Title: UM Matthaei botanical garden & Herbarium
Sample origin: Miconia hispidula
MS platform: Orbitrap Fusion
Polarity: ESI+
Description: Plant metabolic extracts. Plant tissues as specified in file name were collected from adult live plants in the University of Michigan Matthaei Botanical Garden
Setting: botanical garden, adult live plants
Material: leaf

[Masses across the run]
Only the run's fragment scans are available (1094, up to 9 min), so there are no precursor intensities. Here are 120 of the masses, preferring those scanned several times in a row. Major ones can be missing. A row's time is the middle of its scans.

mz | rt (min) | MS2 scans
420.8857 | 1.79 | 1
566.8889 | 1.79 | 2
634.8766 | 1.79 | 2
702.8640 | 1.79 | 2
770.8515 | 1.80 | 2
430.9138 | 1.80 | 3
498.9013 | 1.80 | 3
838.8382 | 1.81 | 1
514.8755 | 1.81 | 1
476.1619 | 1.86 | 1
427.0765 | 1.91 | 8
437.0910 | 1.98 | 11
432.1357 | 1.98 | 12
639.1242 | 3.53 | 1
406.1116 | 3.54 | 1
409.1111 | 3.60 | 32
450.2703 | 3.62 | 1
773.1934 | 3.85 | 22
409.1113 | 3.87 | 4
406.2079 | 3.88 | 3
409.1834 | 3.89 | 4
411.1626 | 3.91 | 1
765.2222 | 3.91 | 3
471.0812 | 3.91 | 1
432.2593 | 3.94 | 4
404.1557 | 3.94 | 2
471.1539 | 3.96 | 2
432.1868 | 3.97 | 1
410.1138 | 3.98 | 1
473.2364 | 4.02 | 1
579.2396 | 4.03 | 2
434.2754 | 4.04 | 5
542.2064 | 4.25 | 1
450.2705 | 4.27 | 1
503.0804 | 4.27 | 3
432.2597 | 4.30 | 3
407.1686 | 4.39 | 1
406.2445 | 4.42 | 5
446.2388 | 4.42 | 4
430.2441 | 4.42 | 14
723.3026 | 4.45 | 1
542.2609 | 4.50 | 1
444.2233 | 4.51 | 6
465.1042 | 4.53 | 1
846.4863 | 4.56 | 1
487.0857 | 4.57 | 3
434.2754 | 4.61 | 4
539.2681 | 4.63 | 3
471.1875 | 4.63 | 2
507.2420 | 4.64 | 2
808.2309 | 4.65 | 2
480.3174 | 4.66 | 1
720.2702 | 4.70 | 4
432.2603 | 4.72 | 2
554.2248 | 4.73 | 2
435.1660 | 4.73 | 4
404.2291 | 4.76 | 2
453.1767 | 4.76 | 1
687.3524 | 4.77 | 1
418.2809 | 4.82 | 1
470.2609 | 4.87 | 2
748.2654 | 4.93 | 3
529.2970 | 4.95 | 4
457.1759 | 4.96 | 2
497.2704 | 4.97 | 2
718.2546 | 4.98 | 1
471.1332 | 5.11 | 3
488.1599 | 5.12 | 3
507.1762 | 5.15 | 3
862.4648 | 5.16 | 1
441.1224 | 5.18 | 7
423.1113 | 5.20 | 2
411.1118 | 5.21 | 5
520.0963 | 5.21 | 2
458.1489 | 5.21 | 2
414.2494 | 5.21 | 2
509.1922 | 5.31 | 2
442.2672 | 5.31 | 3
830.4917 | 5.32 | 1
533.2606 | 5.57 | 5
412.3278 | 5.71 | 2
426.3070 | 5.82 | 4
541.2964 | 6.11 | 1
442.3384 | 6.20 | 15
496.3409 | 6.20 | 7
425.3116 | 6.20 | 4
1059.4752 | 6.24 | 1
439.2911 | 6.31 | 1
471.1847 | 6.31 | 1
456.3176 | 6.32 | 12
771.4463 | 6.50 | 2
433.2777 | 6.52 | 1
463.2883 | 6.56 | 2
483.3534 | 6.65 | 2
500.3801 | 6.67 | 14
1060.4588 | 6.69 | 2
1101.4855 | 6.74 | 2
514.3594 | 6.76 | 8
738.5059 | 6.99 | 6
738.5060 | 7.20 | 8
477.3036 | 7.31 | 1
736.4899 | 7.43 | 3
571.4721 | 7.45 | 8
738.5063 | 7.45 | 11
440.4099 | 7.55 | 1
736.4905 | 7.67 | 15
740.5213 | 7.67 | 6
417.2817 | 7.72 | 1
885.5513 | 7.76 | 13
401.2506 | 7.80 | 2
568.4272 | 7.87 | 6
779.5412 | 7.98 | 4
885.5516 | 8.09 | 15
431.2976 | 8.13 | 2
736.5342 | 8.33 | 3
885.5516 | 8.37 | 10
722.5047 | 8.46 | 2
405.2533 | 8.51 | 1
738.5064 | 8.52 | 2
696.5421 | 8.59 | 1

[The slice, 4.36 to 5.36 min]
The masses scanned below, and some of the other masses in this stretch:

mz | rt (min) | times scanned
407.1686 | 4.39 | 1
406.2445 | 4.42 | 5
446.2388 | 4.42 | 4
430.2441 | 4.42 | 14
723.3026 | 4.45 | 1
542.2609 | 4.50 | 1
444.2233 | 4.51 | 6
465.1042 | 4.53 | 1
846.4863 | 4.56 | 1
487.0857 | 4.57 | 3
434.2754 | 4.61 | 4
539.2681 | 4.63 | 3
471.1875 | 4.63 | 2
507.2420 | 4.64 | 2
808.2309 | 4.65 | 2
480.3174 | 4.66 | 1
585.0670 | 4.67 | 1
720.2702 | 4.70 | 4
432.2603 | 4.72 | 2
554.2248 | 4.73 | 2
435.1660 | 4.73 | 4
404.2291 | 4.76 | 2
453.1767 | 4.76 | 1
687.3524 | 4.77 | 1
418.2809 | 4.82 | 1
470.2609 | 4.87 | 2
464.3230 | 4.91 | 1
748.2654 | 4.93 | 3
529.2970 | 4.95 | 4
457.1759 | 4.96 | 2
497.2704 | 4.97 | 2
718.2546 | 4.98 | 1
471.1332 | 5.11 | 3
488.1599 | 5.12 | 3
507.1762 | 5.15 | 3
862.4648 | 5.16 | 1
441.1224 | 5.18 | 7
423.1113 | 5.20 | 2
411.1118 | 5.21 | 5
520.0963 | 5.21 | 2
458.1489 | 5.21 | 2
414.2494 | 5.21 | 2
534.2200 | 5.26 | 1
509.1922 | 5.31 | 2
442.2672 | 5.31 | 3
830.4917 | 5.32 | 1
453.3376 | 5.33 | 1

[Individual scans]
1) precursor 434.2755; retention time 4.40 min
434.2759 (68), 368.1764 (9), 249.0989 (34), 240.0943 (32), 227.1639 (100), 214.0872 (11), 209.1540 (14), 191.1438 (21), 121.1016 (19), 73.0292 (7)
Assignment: C21H40NO8+; most likely C21H36O8 as [M+NH4]+. No structure assigned. (p = 0.74).
Fragment ions:
  m/z 434.2759 C21H40NO8+ (precursor)
  m/z 227.1639 C13H23O3+
  m/z 214.0872 C13H12NO2+
  m/z 209.1540 C13H21O2+
  m/z 191.1438 C13H19O+
  m/z 121.1016 C9H13+
  m/z 73.0292 C3H5O2+

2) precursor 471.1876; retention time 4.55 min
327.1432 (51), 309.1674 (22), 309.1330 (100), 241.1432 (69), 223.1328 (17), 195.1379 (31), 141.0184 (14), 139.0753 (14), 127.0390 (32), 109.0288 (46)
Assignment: Ion formula probably C22H31O11+. (p = 0.77).
Fragment ions:
  m/z 327.1432 C16H23O7+
  m/z 309.1330 C16H21O6+
  m/z 241.1432 C13H21O4+
  m/z 223.1328 C13H19O3+
  m/z 195.1379 C12H19O2+
  m/z 141.0184 C6H5O4+
  m/z 139.0753 C8H11O2+
  m/z 127.0390 C6H7O3+
  m/z 109.0288 C6H5O2+

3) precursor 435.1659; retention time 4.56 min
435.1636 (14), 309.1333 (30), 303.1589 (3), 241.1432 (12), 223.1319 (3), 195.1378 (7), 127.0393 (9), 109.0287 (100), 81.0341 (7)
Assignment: Ion formula probably C22H27O9+. (p = 0.51).
Fragment ions:
  m/z 435.1636 C22H27O9+ (precursor)
  m/z 309.1333 C16H21O6+
  m/z 241.1432 C13H21O4+
  m/z 195.1378 C12H19O2+
  m/z 127.0393 C6H7O3+
  m/z 109.0287 C6H5O2+
  m/z 81.0341 C5H5O+

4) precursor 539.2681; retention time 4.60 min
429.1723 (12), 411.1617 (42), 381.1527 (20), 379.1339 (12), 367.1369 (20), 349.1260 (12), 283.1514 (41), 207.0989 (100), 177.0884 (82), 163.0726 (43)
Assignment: Composition C20H39N6O11+; not identified further. (p = 0.94).
Fragment ions:
  m/z 411.1617 C15H27N2O11+
  m/z 381.1527 C17H23N3O7+•
  m/z 367.1369 C13H23N2O10+
  m/z 349.1260 C13H21N2O9+
  m/z 177.0884 C7H9N6+
  m/z 163.0726 C6H7N6+

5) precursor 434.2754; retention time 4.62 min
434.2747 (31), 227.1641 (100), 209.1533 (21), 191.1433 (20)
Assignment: C21H40NO8+; most likely C21H36O8 as [M+NH4]+. No structure assigned. (p = 0.95).
Fragment ions:
  m/z 434.2747 C21H40NO8+ (precursor)
  m/z 227.1641 C13H23O3+
  m/z 209.1533 C13H21O2+
  m/z 191.1433 C13H19O+

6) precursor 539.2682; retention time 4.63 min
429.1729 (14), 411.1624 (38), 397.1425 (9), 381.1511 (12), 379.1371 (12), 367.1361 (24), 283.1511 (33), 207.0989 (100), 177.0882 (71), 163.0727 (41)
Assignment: Composition C20H39N6O11+; not identified further. (p = 0.94).
Fragment ions:
  m/z 411.1624 C15H27N2O11+
  m/z 381.1511 C14H25N2O10+
  m/z 379.1371 C17H21N3O7+•
  m/z 367.1361 C13H23N2O10+
  m/z 163.0727 C6H7N6+

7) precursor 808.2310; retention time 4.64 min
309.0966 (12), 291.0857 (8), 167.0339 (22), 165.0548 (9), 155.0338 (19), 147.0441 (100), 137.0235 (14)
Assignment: C36H42NO20+; most likely C36H38O20 as [M+NH4]+. No structure assigned. (p = 0.94).
Fragment ions:
  m/z 309.0966 C15H17O7+
  m/z 291.0857 C15H15O6+
  m/z 167.0339 C8H7O4+
  m/z 165.0548 C9H9O3+
  m/z 155.0338 C7H7O4+
  m/z 147.0441 C9H7O2+
  m/z 137.0235 C7H5O3+

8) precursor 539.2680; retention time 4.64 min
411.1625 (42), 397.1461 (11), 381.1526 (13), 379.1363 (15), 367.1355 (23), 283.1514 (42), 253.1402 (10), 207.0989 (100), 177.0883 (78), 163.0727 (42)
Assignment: Composition C20H39N6O11+; not identified further. (p = 0.94).
Fragment ions:
  m/z 411.1625 C15H27N2O11+
  m/z 397.1461 C14H25N2O11+
  m/z 381.1526 C14H25N2O10+
  m/z 379.1363 C14H23N2O10+
  m/z 367.1355 C13H23N2O10+
  m/z 177.0883 C7H9N6+
  m/z 163.0727 C6H7N6+

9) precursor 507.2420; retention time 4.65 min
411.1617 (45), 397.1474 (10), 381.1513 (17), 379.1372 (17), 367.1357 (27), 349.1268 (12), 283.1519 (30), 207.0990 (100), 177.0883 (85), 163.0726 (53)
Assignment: No formula scored well. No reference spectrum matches.

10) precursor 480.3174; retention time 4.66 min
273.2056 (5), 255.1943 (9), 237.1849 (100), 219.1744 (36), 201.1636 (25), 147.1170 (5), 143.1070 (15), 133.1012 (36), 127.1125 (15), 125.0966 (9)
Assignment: C23H46NO9+; most likely C23H42O9 as [M+NH4]+. No structure assigned. (p = 0.85).
Fragment ions:
  m/z 273.2056 C15H29O4+
  m/z 237.1849 C15H25O2+
  m/z 219.1744 C15H23O+
  m/z 201.1636 C15H21+
  m/z 147.1170 C11H15+
  m/z 143.1070 C8H15O2+
  m/z 133.1012 C10H13+
  m/z 127.1125 C8H15O+
  m/z 125.0966 C8H13O+

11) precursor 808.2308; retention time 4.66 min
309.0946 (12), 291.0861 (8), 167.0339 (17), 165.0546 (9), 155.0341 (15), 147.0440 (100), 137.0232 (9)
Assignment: C36H42NO20+; most likely C36H38O20 as [M+NH4]+. No structure assigned. (p = 0.94).
Fragment ions:
  m/z 291.0861 C15H15O6+
  m/z 167.0339 C8H7O4+
  m/z 165.0546 C9H9O3+
  m/z 155.0341 C7H7O4+
  m/z 147.0440 C9H7O2+
  m/z 137.0232 C7H5O3+

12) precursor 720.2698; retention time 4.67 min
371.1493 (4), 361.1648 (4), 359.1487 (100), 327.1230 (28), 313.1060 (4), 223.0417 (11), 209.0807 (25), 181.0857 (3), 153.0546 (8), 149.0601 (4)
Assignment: Ion formula probably C31H46NO18+. A better scan would help confirm this. (p = 0.72).
Fragment ions:
  m/z 361.1648 C20H25O6+
  m/z 359.1487 C20H23O6+
  m/z 327.1230 C19H19O5+
  m/z 209.0807 C11H13O4+
  m/z 153.0546 C8H9O3+
Ranked candidates for C31H42O18 [M+NH4]+:
  0.17 CC=C1C(OC2OC(CO)C(O)C(O)C2O)OC=C(C(=O)OC)C1CC(=O)OCCc1ccc(O)c(OC2OC(CO)C(O)C(O)C2O)c1
  0.08 CC=C1C(OC2OC(CO)C(O)C(O)C2O)OC=C(C(=O)OC)C1CC(=O)OCCc1ccc(OC2OC(CO)C(O)C(O)C2O)c(O)c1
  0.75 something else

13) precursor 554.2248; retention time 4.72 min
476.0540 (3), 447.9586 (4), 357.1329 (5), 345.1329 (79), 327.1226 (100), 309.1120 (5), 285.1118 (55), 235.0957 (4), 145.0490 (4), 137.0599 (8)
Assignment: C26H36NO12+; most likely C26H32O12 as [M+NH4]+. No structure assigned. (p = 0.99). Likely class: 2-arylbenzofuran flavonoids.
Fragment ions:
  m/z 357.1329 C20H21O6+
  m/z 345.1329 C19H21O6+
  m/z 327.1226 C19H19O5+
  m/z 285.1118 C17H17O4+
  m/z 145.0490 C6H9O4+
  m/z 137.0599 C8H9O2+

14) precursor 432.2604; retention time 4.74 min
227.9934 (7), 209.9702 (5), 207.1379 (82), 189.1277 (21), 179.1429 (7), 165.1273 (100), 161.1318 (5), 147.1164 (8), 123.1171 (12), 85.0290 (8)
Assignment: C21H38NO8+; most likely C21H34O8 as [M+NH4]+. No structure assigned. (p = 0.73).
Fragment ions:
  m/z 207.1379 C13H19O2+
  m/z 189.1277 C13H17O+
  m/z 179.1429 C12H19O+
  m/z 165.1273 C11H17O+
  m/z 161.1318 C12H17+
  m/z 147.1164 C11H15+
  m/z 123.1171 C9H15+
  m/z 85.0290 C4H5O2+

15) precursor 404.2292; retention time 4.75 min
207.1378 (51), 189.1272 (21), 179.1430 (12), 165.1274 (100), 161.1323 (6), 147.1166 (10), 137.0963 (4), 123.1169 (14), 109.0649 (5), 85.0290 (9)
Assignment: C19H34NO8+; most likely C19H30O8 as [M+NH4]+. No structure assigned. (p = 0.99).
Fragment ions:
  m/z 207.1378 C13H19O2+
  m/z 189.1272 C13H17O+
  m/z 179.1430 C12H19O+
  m/z 165.1274 C11H17O+
  m/z 161.1323 C12H17+
  m/z 147.1166 C11H15+
  m/z 137.0963 C9H13O+
  m/z 123.1169 C9H15+
  m/z 109.0649 C7H9O+
  m/z 85.0290 C4H5O2+
Ranked candidates for C19H30O8 [M+NH4]+:
  0.07 CC(=O)CCC1=C(C)C(=O)C(OC2OC(CO)C(O)C(O)C2O)CC1(C)C
  0.03 CC(=O)C=CC12OC1(C)CC(OC1OC(CO)C(O)C(O)C1O)CC2(C)C
  0.90 something else

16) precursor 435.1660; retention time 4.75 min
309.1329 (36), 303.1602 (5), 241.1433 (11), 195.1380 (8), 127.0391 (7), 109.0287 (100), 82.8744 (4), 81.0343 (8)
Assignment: Ion formula probably C22H27O9+. (p = 0.51).
Fragment ions:
  m/z 309.1329 C16H21O6+
  m/z 303.1602 C18H23O4+
  m/z 241.1433 C13H21O4+
  m/z 195.1380 C12H19O2+
  m/z 127.0391 C6H7O3+
  m/z 109.0287 C6H5O2+
  m/z 81.0343 C5H5O+

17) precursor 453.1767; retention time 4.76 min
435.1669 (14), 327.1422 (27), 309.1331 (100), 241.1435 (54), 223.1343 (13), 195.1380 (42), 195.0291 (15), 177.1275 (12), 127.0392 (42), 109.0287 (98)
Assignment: Ion formula probably C22H29O10+. (p = 0.76).
Fragment ions:
  m/z 435.1669 C22H27O9+
  m/z 309.1331 C16H21O6+
  m/z 241.1435 C13H21O4+
  m/z 195.1380 C12H19O2+
  m/z 195.0291 C9H7O5+
  m/z 177.1275 C12H17O+
  m/z 127.0392 C6H7O3+
  m/z 109.0287 C6H5O2+

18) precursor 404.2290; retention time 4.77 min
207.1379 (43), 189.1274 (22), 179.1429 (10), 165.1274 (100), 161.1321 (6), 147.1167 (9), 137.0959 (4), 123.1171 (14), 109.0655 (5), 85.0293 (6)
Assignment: C19H34NO8+; most likely C19H30O8 as [M+NH4]+. No structure assigned. (p = 0.96).
Fragment ions:
  m/z 207.1379 C13H19O2+
  m/z 189.1274 C13H17O+
  m/z 179.1429 C12H19O+
  m/z 165.1274 C11H17O+
  m/z 161.1321 C12H17+
  m/z 147.1167 C11H15+
  m/z 137.0959 C9H13O+
  m/z 123.1171 C9H15+
  m/z 109.0655 C7H9O+
  m/z 85.0293 C4H5O2+
Ranked candidates for C19H30O8 [M+NH4]+:
  0.07 CC(=O)CCC1=C(C)C(=O)C(OC2OC(CO)C(O)C(O)C2O)CC1(C)C
  0.03 CC(=O)C=CC12OC1(C)CC(OC1OC(CO)C(O)C(O)C1O)CC2(C)C
  0.90 something else

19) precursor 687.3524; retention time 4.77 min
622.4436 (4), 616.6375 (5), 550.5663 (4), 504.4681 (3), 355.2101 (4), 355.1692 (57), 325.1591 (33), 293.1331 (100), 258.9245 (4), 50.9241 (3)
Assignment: Tentative formulas, best first: C39H52NaO9+, score 0.26. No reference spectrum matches.

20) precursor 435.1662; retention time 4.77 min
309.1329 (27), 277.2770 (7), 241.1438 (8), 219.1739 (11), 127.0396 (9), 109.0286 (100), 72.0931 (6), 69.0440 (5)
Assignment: Ion formula probably C22H27O9+. (p = 0.51).
Fragment ions:
  m/z 309.1329 C16H21O6+
  m/z 241.1438 C13H21O4+
  m/z 219.1739 C15H23O+
  m/z 127.0396 C6H7O3+
  m/z 109.0286 C6H5O2+

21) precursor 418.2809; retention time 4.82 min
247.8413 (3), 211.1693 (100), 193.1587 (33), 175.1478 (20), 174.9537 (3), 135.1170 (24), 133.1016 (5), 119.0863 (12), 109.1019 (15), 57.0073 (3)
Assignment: C21H40NO7+; most likely C21H36O7 as [M+NH4]+. No structure assigned. (p = 0.87).
Fragment ions:
  m/z 211.1693 C13H23O2+
  m/z 193.1587 C13H21O+
  m/z 175.1478 C13H19+
  m/z 135.1170 C10H15+
  m/z 133.1016 C10H13+
  m/z 119.0863 C9H11+
  m/z 109.1019 C8H13+

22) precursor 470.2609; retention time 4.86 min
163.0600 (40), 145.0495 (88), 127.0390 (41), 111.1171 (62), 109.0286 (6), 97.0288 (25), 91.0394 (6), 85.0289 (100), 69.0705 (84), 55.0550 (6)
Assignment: C20H40NO11+; most likely C20H36O11 as [M+NH4]+. No structure assigned. (p = 0.99).
Fragment ions:
  m/z 163.0600 C6H11O5+
  m/z 145.0495 C6H9O4+
  m/z 127.0390 C6H7O3+
  m/z 111.1171 C8H15+
  m/z 109.0286 C6H5O2+
  m/z 97.0288 C5H5O2+
  m/z 91.0394 C3H7O3+
  m/z 85.0289 C4H5O2+
  m/z 69.0705 C5H9+
  m/z 55.0550 C4H7+

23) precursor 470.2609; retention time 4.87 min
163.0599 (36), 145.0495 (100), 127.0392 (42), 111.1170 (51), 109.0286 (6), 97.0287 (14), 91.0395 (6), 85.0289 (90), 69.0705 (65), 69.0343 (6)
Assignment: C20H40NO11+; most likely C20H36O11 as [M+NH4]+. No structure assigned. (p = 0.99). Likely class: Fatty Acyls.
Fragment ions:
  m/z 163.0599 C6H11O5+
  m/z 145.0495 C6H9O4+
  m/z 127.0392 C6H7O3+
  m/z 111.1170 C8H15+
  m/z 109.0286 C6H5O2+
  m/z 97.0287 C5H5O2+
  m/z 91.0395 C3H7O3+
  m/z 85.0289 C4H5O2+
  m/z 69.0705 C5H9+
  m/z 69.0343 C4H5O+

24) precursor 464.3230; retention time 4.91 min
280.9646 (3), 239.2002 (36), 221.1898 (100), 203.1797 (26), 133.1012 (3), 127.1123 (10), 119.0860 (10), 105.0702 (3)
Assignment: C23H46NO8+; most likely C23H42O8 as [M+NH4]+. No structure assigned. (p = 0.89).
Fragment ions:
  m/z 239.2002 C15H27O2+
  m/z 221.1898 C15H25O+
  m/z 203.1797 C15H23+
  m/z 127.1123 C8H15O+
  m/z 119.0860 C9H11+

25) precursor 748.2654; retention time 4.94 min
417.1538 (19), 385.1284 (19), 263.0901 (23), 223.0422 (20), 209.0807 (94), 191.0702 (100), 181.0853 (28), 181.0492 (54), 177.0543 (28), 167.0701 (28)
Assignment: Tentative formulas, best first: C36H46NO14S+, score 0.14. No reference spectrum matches.

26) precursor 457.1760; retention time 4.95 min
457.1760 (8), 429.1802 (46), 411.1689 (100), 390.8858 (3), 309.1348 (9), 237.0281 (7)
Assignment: Precursor loses CO to 429.1802. Tentative formulas, best first: C19H29N4O7S+, score 0.24. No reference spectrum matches.

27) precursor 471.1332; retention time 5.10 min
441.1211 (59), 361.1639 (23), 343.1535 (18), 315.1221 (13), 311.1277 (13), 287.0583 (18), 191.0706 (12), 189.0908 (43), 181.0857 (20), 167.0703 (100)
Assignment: C21H27O10S+; most likely C21H26O10S as [M+H]+. No structure assigned. (p = 0.89).
Fragment ions:
  m/z 441.1211 C20H25O9S+
  m/z 361.1639 C20H25O6+
  m/z 343.1535 C20H23O5+
  m/z 315.1221 C18H19O5+
  m/z 311.1277 C19H19O4+
  m/z 287.0583 C12H15O6S+
  m/z 191.0706 C11H11O3+
  m/z 189.0908 C12H13O2+
  m/z 181.0857 C10H13O3+
  m/z 167.0703 C9H11O3+
Ranked candidates for C21H26O10S [M+H]+:
  0.18 COc1cc(C2Oc3c(OC)cc(CCCOS(=O)(=O)O)cc3C2CO)cc(OC)c1O (in silico)
  0.82 something else

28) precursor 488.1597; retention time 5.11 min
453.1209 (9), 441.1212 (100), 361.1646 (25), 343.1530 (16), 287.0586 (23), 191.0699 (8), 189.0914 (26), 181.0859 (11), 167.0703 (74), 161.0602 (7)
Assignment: Comes out with scan 27, and together they fit one molecule, C21H26O10S, as [M+H]+ there and [M+NH4]+ here. So this ion is probably C21H30NO10S+.
Fragment ions:
  m/z 453.1209 C21H25O9S+
  m/z 441.1212 C20H25O9S+
  m/z 361.1646 C20H25O6+
  m/z 287.0586 C12H15O6S+
  m/z 191.0699 C11H11O3+
  m/z 189.0914 C12H13O2+
  m/z 181.0859 C10H13O3+
  m/z 167.0703 C9H11O3+
  m/z 161.0602 C10H9O2+

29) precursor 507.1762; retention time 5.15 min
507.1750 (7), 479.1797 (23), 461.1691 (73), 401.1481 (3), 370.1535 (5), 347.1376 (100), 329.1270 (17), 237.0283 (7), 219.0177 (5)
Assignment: Tentative formulas, best first: C19H31N4O10S+, score 0.29. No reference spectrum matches.

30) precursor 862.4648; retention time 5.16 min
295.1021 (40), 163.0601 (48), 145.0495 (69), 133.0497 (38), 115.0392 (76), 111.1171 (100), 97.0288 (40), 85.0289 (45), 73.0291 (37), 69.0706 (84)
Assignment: Ion formula probably C38H72NO20+. (p = 0.54).
Fragment ions:
  m/z 295.1021 C11H19O9+
  m/z 163.0601 C6H11O5+
  m/z 145.0495 C6H9O4+
  m/z 133.0497 C5H9O4+
  m/z 115.0392 C5H7O3+
  m/z 111.1171 C8H15+
  m/z 97.0288 C5H5O2+
  m/z 85.0289 C4H5O2+
  m/z 73.0291 C3H5O2+
  m/z 69.0706 C5H9+

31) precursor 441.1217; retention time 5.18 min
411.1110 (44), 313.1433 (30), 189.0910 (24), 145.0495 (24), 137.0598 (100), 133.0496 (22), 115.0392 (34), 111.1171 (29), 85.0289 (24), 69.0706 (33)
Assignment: Ion formula probably C20H25O9S+. This ion alone may not settle the call. (p = 0.84).
Fragment ions:
  m/z 411.1110 C19H23O8S+
  m/z 313.1433 C19H21O4+
  m/z 189.0910 C12H13O2+
  m/z 145.0495 C6H9O4+
  m/z 137.0598 C8H9O2+
  m/z 133.0496 C5H9O4+
  m/z 115.0392 C5H7O3+
  m/z 111.1171 C8H15+
  m/z 85.0289 C4H5O2+
  m/z 69.0706 C5H9+

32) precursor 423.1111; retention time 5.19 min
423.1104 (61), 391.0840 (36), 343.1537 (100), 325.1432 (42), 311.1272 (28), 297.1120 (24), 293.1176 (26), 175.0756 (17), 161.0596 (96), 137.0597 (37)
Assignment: C20H23O8S+; most likely C20H22O8S as [M+H]+. No structure assigned. (p = 0.86). Likely class: 2-arylbenzofuran flavonoids.
Fragment ions:
  m/z 423.1104 C20H23O8S+ (precursor)
  m/z 391.0840 C19H19O7S+
  m/z 343.1537 C20H23O5+
  m/z 325.1432 C20H21O4+
  m/z 311.1272 C19H19O4+
  m/z 297.1120 C18H17O4+
  m/z 293.1176 C19H17O3+
  m/z 175.0756 C11H11O2+
  m/z 161.0596 C10H9O2+
  m/z 137.0597 C8H9O2+

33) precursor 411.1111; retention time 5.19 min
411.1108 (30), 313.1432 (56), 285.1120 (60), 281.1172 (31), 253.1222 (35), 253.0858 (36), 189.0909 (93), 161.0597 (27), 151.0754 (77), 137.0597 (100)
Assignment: C19H23O8S+; most likely C19H22O8S as [M+H]+. No structure assigned. (p = 0.81).
Fragment ions:
  m/z 411.1108 C19H23O8S+ (precursor)
  m/z 313.1432 C19H21O4+
  m/z 285.1120 C17H17O4+
  m/z 281.1172 C18H17O3+
  m/z 253.1222 C17H17O2+
  m/z 253.0858 C16H13O3+
  m/z 189.0909 C12H13O2+
  m/z 161.0597 C10H9O2+
  m/z 151.0754 C9H11O2+
  m/z 137.0597 C8H9O2+

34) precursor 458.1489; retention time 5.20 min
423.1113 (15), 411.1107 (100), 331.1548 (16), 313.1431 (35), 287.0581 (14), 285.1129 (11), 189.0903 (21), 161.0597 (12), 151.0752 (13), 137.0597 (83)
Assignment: Precursor loses H2O + NH3 to 423.1113. Tentative formulas, best first: C23H25ClN3O5+, score 0.30. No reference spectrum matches.

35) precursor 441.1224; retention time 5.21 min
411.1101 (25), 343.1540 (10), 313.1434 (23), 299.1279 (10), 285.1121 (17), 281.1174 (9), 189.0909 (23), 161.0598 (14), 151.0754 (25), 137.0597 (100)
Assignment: C20H25O9S+ fits the precursor's mass; [M+H]+ of C20H24O9S. Structure not assigned.
Fragment ions:
  m/z 411.1101 C19H23O8S+
  m/z 343.1540 C20H23O5+
  m/z 313.1434 C19H21O4+
  m/z 299.1279 C18H19O4+
  m/z 285.1121 C17H17O4+
  m/z 281.1174 C18H17O3+
  m/z 189.0909 C12H13O2+
  m/z 161.0598 C10H9O2+
  m/z 151.0754 C9H11O2+
  m/z 137.0597 C8H9O2+

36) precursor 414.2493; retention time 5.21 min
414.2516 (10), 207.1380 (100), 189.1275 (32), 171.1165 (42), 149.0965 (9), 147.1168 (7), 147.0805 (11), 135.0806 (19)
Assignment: Ion formula probably C21H36NO7+. (p = 0.84).
Fragment ions:
  m/z 414.2516 C21H36NO7+ (precursor)
  m/z 207.1380 C13H19O2+
  m/z 189.1275 C13H17O+
  m/z 171.1165 C13H15+
  m/z 149.0965 C10H13O+
  m/z 147.1168 C11H15+
  m/z 147.0805 C10H11O+
  m/z 135.0806 C9H11O+

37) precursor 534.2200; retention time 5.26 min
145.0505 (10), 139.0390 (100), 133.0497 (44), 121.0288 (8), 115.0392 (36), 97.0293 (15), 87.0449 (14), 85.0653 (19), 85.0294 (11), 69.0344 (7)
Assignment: C23H36NO13+; most likely C23H32O13 as [M+NH4]+. No structure assigned. (p = 0.99). Likely class: Fatty Acyls.
Fragment ions:
  m/z 145.0505 C6H9O4+
  m/z 139.0390 C7H7O3+
  m/z 133.0497 C5H9O4+
  m/z 121.0288 C7H5O2+
  m/z 115.0392 C5H7O3+
  m/z 97.0293 C5H5O2+
  m/z 87.0449 C4H7O2+
  m/z 85.0653 C5H9O+
  m/z 85.0294 C4H5O2+
  m/z 69.0344 C4H5O+

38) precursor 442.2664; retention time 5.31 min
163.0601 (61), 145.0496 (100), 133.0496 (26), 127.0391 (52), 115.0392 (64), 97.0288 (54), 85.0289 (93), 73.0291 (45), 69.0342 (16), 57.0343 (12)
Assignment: 2-octoxy-6-[[(2S,3R,4S,5R)-3,4,5-trihydroxyoxan-2-yl]oxymethyl]oxane-3,4,5-triol, C19H36O10, [M+NH4]+, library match (level 2). SMILES CCCCCCCCOC1OC(COC2OCC(O)C(O)C2O)C(O)C(O)C1O Isomers are not excluded. Belongs to Fatty Acyls.
Fragment ions:
  m/z 163.0601 C6H11O5+
  m/z 145.0496 C6H9O4+
  m/z 133.0496 C5H9O4+
  m/z 127.0391 C6H7O3+
  m/z 115.0392 C5H7O3+
  m/z 97.0288 C5H5O2+
  m/z 85.0289 C4H5O2+
  m/z 73.0291 C3H5O2+
  m/z 69.0342 C4H5O+
  m/z 57.0343 C3H5O+

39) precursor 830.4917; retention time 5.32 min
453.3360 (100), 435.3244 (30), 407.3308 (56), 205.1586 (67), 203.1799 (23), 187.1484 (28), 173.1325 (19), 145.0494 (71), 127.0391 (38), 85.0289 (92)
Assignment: [M+NH4]+ of C42H68O15; a weak lead is CC1(C)CCC2(C(=O)OC3OC(CO)C(O)C(O)C3OC3OC(CO)C(O)C(O)C3O)CCC3(C)C(=CCC4C5(C)CC(O)C(O)C(C)(C)C5CCC43C)C2C1O or something close to it. (p = 0.52). Likely class: Prenol lipids.
Fragment ions:
  m/z 453.3360 C30H45O3+
  m/z 407.3308 C29H43O+
  m/z 205.1586 C14H21O+
  m/z 203.1799 C15H23+
  m/z 187.1484 C14H19+
  m/z 173.1325 C13H17+
  m/z 145.0494 C6H9O4+
  m/z 127.0391 C6H7O3+
  m/z 85.0289 C4H5O2+
Ranked candidates for C42H68O15 [M+NH4]+:
  0.33 CC1(C)CCC2(C(=O)OC3OC(CO)C(O)C(O)C3OC3OC(CO)C(O)C(O)C3O)CCC3(C)C(=CCC4C5(C)CC(O)C(O)C(C)(C)C5CCC43C)C2C1O
  0.03 CC1(C)CCC2(C(=O)OC3OC(COC4OC(CO)C(O)C(O)C4O)C(O)C(O)C3O)CCC3(C)C(=CCC4C5(C)CC(O)C(O)C(C)(C)C5CCC43C)C2C1O
  0.64 something else

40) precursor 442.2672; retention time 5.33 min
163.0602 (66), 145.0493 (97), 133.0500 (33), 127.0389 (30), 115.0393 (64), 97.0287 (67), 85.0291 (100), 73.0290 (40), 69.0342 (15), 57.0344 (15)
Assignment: C19H36O10, seen as [M+NH4]+. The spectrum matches 2-octoxy-6-[[(2S,3R,4S,5R)-3,4,5-trihydroxyoxan-2-yl]oxymethyl]oxane-3,4,5-triol, O1C(COC2OCC(O)C(O)C2O)C(O)C(O)C(O)C1OCCCCCCCC (MSI level 2). Stereochemistry is not determined. (Lipids and lipid-like molecules > Fatty Acyls).
Fragment ions:
  m/z 163.0602 C6H11O5+
  m/z 145.0493 C6H9O4+
  m/z 133.0500 C5H9O4+
  m/z 127.0389 C6H7O3+
  m/z 115.0393 C5H7O3+
  m/z 97.0287 C5H5O2+
  m/z 85.0291 C4H5O2+
  m/z 73.0290 C3H5O2+
  m/z 69.0342 C4H5O+
  m/z 57.0344 C3H5O+

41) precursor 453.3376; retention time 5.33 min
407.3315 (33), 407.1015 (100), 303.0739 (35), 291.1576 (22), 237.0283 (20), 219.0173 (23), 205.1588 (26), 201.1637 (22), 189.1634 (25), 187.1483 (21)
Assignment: Ion formula probably C30H45O3+. (p = 0.87). Likely class: Prenol lipids.
Fragment ions:
  m/z 407.3315 C29H43O+
  m/z 205.1588 C14H21O+
  m/z 201.1637 C15H21+
  m/z 189.1634 C14H21+
  m/z 187.1483 C14H19+

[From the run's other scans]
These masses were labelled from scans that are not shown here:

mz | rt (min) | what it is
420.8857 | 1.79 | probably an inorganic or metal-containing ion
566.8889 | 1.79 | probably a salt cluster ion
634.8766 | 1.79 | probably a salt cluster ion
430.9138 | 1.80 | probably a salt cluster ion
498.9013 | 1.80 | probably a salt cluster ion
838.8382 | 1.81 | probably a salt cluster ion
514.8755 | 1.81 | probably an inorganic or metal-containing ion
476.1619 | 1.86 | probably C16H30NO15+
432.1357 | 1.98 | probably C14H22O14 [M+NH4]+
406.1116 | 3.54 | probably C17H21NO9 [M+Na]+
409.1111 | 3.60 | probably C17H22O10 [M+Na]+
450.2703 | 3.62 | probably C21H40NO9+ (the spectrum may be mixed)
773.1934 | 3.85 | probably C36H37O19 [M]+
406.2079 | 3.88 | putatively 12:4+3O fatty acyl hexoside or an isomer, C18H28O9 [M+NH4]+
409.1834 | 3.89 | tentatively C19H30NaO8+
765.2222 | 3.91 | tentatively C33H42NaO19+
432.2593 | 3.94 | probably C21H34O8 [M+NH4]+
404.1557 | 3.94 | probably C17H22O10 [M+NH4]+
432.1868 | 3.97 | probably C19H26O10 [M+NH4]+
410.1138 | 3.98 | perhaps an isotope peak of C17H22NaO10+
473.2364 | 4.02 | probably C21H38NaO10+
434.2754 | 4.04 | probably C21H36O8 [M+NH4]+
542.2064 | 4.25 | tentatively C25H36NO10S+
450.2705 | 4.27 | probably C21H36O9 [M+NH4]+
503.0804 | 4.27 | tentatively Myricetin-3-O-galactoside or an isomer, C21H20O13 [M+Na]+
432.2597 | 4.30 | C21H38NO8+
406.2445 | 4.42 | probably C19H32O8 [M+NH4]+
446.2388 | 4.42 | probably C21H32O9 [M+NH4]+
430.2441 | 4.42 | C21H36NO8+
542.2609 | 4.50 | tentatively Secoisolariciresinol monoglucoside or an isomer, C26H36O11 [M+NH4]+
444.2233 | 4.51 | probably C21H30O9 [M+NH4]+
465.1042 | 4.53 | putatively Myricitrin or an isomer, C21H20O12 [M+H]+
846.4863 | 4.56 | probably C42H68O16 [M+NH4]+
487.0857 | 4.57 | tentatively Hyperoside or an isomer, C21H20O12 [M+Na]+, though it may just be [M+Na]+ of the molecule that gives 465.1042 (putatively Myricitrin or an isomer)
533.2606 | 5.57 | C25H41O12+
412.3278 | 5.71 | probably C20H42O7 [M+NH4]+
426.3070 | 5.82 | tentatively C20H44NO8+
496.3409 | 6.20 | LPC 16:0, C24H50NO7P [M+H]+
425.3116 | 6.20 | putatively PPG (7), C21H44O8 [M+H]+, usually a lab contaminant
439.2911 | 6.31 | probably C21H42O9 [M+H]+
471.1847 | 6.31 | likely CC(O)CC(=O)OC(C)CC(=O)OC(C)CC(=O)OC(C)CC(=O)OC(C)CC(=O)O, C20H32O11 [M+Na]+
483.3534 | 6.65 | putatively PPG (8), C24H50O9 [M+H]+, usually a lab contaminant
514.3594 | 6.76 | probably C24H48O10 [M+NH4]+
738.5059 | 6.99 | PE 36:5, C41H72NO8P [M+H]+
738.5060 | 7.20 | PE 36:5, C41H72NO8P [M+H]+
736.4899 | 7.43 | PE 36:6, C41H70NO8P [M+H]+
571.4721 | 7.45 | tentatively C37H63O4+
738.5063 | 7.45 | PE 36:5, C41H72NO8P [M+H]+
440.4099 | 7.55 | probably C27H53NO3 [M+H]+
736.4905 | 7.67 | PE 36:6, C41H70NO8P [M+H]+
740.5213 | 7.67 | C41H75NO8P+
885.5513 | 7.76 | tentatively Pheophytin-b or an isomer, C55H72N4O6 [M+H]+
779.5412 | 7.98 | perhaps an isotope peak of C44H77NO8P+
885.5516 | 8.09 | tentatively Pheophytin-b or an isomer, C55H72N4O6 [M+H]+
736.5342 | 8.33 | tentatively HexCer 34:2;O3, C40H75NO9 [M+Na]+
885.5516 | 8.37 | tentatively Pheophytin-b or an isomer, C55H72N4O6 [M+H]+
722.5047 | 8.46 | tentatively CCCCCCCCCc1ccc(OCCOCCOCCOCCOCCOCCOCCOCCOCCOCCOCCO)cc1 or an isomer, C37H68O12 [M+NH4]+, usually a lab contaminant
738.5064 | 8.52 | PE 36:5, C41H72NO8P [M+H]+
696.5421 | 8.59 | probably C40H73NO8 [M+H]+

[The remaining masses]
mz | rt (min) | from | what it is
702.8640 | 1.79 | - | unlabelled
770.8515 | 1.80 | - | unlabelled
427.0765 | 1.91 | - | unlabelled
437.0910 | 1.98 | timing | probably [M+Na]+ of the molecule that gives 432.1357 (C14H22O14)
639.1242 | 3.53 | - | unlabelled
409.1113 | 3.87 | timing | probably [M+Na]+ of the molecule that gives 404.1557 (C17H22O10)
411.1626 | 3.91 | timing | probably [M+Na]+ of the molecule that gives 406.2079 (putatively 12:4+3O fatty acyl hexoside or an isomer)
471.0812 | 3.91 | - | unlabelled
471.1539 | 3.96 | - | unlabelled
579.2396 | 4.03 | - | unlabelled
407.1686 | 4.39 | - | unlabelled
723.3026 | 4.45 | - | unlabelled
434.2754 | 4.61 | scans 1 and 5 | probably C21H36O8 [M+NH4]+
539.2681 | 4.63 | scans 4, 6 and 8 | C20H39N6O11+
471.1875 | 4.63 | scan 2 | tentatively C22H31O11+
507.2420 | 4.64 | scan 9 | unlabelled
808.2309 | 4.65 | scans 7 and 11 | probably C36H38O20 [M+NH4]+
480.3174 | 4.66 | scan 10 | probably C23H42O9 [M+NH4]+
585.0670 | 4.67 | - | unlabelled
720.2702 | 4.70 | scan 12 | tentatively C31H46NO18+
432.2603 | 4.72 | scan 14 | probably C21H34O8 [M+NH4]+
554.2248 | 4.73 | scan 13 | probably C26H32O12 [M+NH4]+
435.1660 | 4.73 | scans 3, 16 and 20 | tentatively C22H27O9+
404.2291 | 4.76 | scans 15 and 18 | probably C19H30O8 [M+NH4]+
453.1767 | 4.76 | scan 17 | tentatively C22H29O10+
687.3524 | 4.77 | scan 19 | unlabelled
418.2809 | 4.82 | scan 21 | probably C21H36O7 [M+NH4]+
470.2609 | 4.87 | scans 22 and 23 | probably C20H36O11 [M+NH4]+
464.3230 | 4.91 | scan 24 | probably C23H42O8 [M+NH4]+
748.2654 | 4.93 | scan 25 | unlabelled
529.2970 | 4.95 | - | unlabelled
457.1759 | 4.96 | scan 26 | unlabelled
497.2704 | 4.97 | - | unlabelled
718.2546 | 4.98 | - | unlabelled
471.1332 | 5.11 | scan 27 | probably C21H26O10S [M+H]+
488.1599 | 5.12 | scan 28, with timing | probably [M+NH4]+ of the molecule that gives 471.1332 (C21H26O10S)
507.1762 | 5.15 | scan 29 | unlabelled
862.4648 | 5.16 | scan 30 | tentatively C38H72NO20+
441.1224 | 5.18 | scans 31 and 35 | probably C20H24O9S [M+H]+
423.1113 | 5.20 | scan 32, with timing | probably [M+H-H2O]+ of the molecule that gives 441.1224 (C20H24O9S)
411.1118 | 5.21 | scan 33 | probably C19H22O8S [M+H]+
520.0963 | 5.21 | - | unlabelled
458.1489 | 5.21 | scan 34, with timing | probably [M+NH4]+ of the molecule that gives 441.1224 (C20H24O9S)
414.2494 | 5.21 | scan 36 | tentatively C21H36NO7+
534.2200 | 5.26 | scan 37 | probably C23H32O13 [M+NH4]+
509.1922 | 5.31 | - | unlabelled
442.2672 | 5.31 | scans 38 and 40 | putatively 2-octoxy-6-[[(2S,3R,4S,5R)-3,4,5-trihydroxyoxan-2-yl]oxymethyl]oxane-3,4,5-triol or an isomer, C19H36O10 [M+NH4]+
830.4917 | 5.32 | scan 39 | tentatively CC1(C)CCC2(C(=O)OC3OC(CO)C(O)C(O)C3OC3OC(CO)C(O)C(O)C3O)CCC3(C)C(=CCC4C5(C)CC(O)C(O)C(C)(C)C5CCC43C)C2C1O or an isomer, C42H68O15 [M+NH4]+
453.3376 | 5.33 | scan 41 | tentatively C30H45O3+
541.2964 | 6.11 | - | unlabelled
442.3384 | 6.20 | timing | probably [M+NH4]+ of the molecule that gives 425.3116 (putatively PPG (7)), usually a lab contaminant
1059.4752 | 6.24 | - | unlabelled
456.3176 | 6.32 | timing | probably [M+NH4]+ of the molecule that gives 439.2911 (C21H42O9)
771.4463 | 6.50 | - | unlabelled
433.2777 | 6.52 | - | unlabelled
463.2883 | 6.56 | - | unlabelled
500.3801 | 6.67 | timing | probably [M+NH4]+ of the molecule that gives 483.3534 (putatively PPG (8)), usually a lab contaminant
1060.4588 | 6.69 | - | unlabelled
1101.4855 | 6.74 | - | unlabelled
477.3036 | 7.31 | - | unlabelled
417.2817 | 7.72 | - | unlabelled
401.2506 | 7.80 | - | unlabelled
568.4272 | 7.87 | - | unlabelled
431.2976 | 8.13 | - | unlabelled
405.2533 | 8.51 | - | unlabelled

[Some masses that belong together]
- At 1.98 min, 2 masses probably come from one molecule, C14H22O14: 432.1357 [M+NH4]+ and 437.0910 [M+Na]+.
- At 3.88 min, 2 masses probably come from one molecule, putatively 12:4+3O fatty acyl hexoside or an isomer (C18H28O9): 406.2079 [M+NH4]+ and 411.1626 [M+Na]+.
- At 3.94 min, 2 masses probably come from one molecule, C17H22O10: 404.1557 [M+NH4]+ and 409.1113 [M+Na]+.
- At 5.11 min, 2 masses probably come from one molecule, C21H26O10S: 471.1332 [M+H]+ and 488.1599 [M+NH4]+.
- At 5.18 min, 3 masses probably come from one molecule, C20H24O9S: 441.1224 [M+H]+, 458.1489 [M+NH4]+ and 423.1113 [M+H-H2O]+.
- At 6.20 min, 2 masses probably come from one molecule, putatively PPG (7) (C21H44O8), usually a lab contaminant: 425.3116 [M+H]+ and 442.3384 [M+NH4]+.
- At 6.31 min, 2 masses probably come from one molecule, C21H42O9: 439.2911 [M+H]+ and 456.3176 [M+NH4]+.
- At 6.65 min, 2 masses probably come from one molecule, putatively PPG (8) (C24H50O9), usually a lab contaminant: 483.3534 [M+H]+ and 500.3801 [M+NH4]+.